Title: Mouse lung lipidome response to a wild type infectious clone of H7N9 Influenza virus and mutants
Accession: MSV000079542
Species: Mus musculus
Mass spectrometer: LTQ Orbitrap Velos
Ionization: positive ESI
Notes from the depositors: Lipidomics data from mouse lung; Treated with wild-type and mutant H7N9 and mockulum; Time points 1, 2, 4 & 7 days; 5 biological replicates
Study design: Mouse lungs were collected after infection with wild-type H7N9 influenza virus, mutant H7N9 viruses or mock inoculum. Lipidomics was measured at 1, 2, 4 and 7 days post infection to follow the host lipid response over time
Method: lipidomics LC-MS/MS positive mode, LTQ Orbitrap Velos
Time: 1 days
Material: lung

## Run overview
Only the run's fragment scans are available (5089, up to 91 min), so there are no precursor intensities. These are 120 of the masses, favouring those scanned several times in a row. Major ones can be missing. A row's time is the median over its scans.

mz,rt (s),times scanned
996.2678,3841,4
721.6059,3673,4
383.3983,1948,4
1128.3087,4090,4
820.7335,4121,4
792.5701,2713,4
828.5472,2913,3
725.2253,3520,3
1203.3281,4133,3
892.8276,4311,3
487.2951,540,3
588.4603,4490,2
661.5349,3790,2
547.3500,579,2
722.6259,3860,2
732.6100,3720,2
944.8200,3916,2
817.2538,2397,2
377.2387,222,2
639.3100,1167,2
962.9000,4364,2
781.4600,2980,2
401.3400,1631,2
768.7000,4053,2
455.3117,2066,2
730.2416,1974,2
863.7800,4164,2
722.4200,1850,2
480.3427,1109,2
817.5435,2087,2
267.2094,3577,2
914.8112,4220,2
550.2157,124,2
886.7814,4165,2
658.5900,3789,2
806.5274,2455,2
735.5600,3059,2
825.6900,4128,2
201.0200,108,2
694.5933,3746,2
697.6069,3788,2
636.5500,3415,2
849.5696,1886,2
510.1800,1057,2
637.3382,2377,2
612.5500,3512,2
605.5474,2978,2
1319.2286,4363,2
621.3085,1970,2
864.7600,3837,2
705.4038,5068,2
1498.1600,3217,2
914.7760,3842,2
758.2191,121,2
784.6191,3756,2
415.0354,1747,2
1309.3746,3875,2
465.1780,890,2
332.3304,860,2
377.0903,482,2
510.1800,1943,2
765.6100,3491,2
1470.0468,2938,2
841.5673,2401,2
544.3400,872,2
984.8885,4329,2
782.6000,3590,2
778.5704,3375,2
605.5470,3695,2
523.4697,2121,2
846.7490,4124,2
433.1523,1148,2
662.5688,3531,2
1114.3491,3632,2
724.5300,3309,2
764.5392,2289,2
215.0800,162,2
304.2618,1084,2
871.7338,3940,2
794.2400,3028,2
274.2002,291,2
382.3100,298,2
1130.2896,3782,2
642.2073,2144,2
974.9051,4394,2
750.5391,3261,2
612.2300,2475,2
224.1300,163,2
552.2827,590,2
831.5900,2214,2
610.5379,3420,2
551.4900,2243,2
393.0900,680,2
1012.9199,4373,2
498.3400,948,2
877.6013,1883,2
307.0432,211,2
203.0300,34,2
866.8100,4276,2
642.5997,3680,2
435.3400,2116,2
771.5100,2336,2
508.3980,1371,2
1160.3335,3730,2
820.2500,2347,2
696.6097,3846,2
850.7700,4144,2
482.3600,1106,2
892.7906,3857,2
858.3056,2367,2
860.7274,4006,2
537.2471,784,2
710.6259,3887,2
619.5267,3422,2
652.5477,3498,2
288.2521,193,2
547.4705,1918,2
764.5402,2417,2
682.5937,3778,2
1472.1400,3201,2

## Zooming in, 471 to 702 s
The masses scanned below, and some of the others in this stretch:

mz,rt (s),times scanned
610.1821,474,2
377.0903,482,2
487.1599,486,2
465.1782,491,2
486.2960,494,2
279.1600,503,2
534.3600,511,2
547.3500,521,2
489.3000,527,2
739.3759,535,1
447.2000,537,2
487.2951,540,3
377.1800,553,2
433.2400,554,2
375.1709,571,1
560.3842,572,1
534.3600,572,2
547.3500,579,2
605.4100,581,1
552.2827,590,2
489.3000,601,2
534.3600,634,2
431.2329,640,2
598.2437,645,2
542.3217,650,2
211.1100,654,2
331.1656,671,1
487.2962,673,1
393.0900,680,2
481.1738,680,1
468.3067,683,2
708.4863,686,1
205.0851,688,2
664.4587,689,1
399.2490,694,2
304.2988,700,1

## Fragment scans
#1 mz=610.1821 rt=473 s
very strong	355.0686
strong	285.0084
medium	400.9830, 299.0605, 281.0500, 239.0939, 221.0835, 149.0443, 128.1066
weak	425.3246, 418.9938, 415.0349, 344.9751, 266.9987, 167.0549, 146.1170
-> Low-mass fragments fit 146.1170 C7H16NO2+, 128.1066 C7H14NO+. No formula scored well. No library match.

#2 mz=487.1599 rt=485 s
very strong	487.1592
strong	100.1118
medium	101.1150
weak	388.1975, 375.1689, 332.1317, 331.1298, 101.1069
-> Low-mass fragments fit 101.1069 C5H13N2+, 100.1118 C6H14N+. No formula scored well. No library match.

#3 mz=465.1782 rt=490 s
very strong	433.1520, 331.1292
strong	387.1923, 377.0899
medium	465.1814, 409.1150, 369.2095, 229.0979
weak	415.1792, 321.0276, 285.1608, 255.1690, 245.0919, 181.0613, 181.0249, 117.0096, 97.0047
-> Neutral losses: CH4O to 433.1520, C4H8 to 409.1150. No formula scored well. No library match.

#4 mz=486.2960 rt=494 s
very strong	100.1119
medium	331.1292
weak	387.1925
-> Low-mass fragments fit 100.1119 C6H14N+. Ranked ion formulas (unconfirmed): C25H45NO6P+ 0.43. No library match.

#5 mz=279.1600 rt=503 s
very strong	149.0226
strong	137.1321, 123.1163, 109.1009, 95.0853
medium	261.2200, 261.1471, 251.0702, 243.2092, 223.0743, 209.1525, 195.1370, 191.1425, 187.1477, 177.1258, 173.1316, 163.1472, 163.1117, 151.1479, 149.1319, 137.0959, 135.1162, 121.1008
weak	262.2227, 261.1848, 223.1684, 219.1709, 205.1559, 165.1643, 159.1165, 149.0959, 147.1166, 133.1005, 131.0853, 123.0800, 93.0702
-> Ranked ion formulas (unconfirmed): C13H27O4S+ 0.58. Top candidate: [M+H]+ of C13H26O4S. If C13H27O4S+: fragments: 209.1525 C13H21O2+, 195.1370 C12H19O2+, 191.1425 C13H19O+, 173.1316 C13H17+, 163.1472 C12H19+, 163.1117 C11H15O+, 159.1165 C12H15+, 151.1479 C11H19+, 149.1319 C11H17+, 149.0959 C10H13O+, 147.1166 C11H15+, 137.1321 C10H17+, 137.0959 C9H13O+, 135.1162 C10H15+, 133.1005 C10H13+, 131.0853 C10H11+, 123.1163 C9H15+, 123.0800 C8H11O+, 121.1008 C9H13+, 109.1009 C8H13+, 95.0853 C7H11+, 93.0702 C7H9+. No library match.

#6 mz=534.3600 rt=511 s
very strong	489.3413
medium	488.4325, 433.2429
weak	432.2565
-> Neutral losses: CH3NO to 489.3413. Ranked ion formulas (unconfirmed): C27H52NO9+ 0.42. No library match.

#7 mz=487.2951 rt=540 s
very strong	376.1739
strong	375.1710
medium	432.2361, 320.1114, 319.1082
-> Tentative composition C29H44O4P+. Some main peaks are unassigned, so the spectrum may be mixed.

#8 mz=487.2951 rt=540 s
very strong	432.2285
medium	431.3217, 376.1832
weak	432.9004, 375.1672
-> The ion is C29H44O4P+. A better scan would help confirm this. Some main peaks are unassigned, so the spectrum may be mixed.

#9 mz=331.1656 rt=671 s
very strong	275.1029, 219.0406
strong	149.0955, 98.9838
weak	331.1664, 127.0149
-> Neutral losses: C4H8 to 275.1029. Ranked ion formulas (unconfirmed): C16H28O5P+ 0.48. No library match.

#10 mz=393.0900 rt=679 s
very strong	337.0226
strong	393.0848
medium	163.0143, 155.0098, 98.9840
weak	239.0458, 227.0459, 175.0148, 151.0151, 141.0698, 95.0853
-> Low-mass fragments fit 141.0698 C11H9+, 95.0853 C7H11+. No formula scored well. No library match.

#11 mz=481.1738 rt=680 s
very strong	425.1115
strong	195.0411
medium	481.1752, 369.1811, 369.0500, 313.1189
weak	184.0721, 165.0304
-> Neutral losses: C4H8 to 425.1115. Ranked ion formulas (unconfirmed): C20H35O9P2+ 0.11. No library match.

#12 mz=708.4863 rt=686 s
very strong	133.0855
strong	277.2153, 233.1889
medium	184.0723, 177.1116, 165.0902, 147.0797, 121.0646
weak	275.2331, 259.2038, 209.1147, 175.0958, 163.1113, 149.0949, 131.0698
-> Likely formula C36H66O12 ([M+NH4]+, ion C36H70NO12+). Estimated probability 0.89.
Fragment ions: 121.0646: C8H9O+ | 131.0698: C6H11O3+ | 133.0855: C6H13O3+ | 147.0797: C10H11O+ | 149.0949: C10H13O+ | 163.1113: C11H15O+ | 165.0902: C10H13O2+ | 175.0958: C8H15O4+ | 177.1116: C8H17O4+ | 233.1889: C16H25O+ | 259.2038: C18H27O+ | 277.2153: C18H29O2+
Candidates for C36H66O12 [M+NH4]+, with the chance of each: Octoxynol-11, CC(C)(C)CC(C)(C)c1ccc(OCCOCCOCCOCCOCCOCCOCCOCCOCCOCCOCCO)cc1 (0.26) | CCCCCCCCc1ccc(OCCOCCOCCOCCOCCOCCOCCOCCOCCOCCOCCO)cc1 (0.20) | other (0.54)

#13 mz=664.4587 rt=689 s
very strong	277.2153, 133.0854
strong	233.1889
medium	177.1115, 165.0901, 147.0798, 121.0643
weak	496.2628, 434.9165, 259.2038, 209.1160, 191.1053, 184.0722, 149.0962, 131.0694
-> Tentatively Oxtoxynol-10, CC(C)(C)CC(C)(C)c1ccc(OCCOCCOCCOCCOCCOCCOCCOCCOCCOCCO)cc1 or a related isomer (C34H62O11, [M+NH4]+). Estimated probability 0.51. Likely class: Benzene and substituted derivatives.
Fragment ions: 121.0643: C8H9O+ | 131.0694: C6H11O3+ | 133.0854: C6H13O3+ | 147.0798: C10H11O+ | 149.0962: C10H13O+ | 165.0901: C10H13O2+ | 177.1115: C8H17O4+ | 191.1053: C12H15O2+ | 209.1160: C12H17O3+ | 233.1889: C16H25O+ | 259.2038: C18H27O+ | 277.2153: C18H29O2+
Candidates for C34H62O11 [M+NH4]+, with the chance of each: Oxtoxynol-10, CC(C)(C)CC(C)(C)c1ccc(OCCOCCOCCOCCOCCOCCOCCOCCOCCOCCO)cc1 (0.29) | CCCCCCCCc1ccc(OCCOCCOCCOCCOCCOCCOCCOCCOCCOCCO)cc1 (0.09) | CCCCCC(C)(C)c1ccc(OCCOCCOCCOCCOCCOCCOCCOCCOCCOCCO)cc1 (0.03) | other (0.59)

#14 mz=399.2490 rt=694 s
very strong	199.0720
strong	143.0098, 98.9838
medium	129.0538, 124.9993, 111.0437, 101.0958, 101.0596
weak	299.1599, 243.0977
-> [M+H]+ of C18H39O7P; probably Tri(butoxyethyl)phosphate, CCCCOCCOP(=O)(OCCOCCCC)OCCOCCCC or a near isomer. Estimated probability 0.87. Likely class: Organic phosphoric acids and derivatives.
Fragment ions: 98.9838: H4O4P+ | 101.0596: C5H9O2+ | 101.0958: C6H13O+ | 111.0437: C6H7O2+ | 124.9993: C2H6O4P+ | 129.0538: C6H9O3+ | 143.0098: C2H8O5P+ | 199.0720: C6H16O5P+ | 243.0977: C8H20O6P+ | 299.1599: C12H28O6P+
Candidates for C18H39O7P [M+H]+, with the chance of each: Tri(butoxyethyl)phosphate, CCCCOCCOP(=O)(OCCOCCCC)OCCOCCCC (0.44) | other (0.56)

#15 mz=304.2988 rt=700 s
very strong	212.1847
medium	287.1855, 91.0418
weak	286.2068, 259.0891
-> The ion is C21H38N+. A better scan would help confirm this.

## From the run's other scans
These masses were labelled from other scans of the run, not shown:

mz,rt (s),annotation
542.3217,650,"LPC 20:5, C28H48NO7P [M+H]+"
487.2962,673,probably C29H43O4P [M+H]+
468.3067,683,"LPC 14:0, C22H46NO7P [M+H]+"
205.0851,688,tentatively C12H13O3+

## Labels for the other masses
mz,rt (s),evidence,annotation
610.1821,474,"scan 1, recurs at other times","not assigned (perhaps background, or a peak's tail)"
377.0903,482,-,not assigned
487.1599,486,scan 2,not assigned
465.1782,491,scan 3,not assigned
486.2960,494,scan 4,not assigned
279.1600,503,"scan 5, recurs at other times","not assigned (perhaps background, or a peak's tail)"
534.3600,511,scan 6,not assigned
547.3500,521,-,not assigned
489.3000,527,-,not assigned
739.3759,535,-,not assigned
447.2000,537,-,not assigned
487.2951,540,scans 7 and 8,tentatively C29H44O4P+ (the spectrum may be mixed)
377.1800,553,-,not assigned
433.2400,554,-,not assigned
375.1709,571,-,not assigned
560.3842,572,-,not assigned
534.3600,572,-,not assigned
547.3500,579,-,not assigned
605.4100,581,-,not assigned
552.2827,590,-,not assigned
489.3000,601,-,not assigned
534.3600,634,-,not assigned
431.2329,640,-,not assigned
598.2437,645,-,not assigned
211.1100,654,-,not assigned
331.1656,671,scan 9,not assigned
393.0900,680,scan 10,not assigned
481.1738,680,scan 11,not assigned
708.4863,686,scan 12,probably C36H66O12 [M+NH4]+
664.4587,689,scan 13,"tentatively Oxtoxynol-10 or an isomer, C34H62O11 [M+NH4]+, usually a lab contaminant"
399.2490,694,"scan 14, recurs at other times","likely Tri(butoxyethyl)phosphate or an isomer, C18H39O7P [M+H]+, usually a lab contaminant (perhaps background, or a peak's tail)"
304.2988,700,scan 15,probably C21H38N+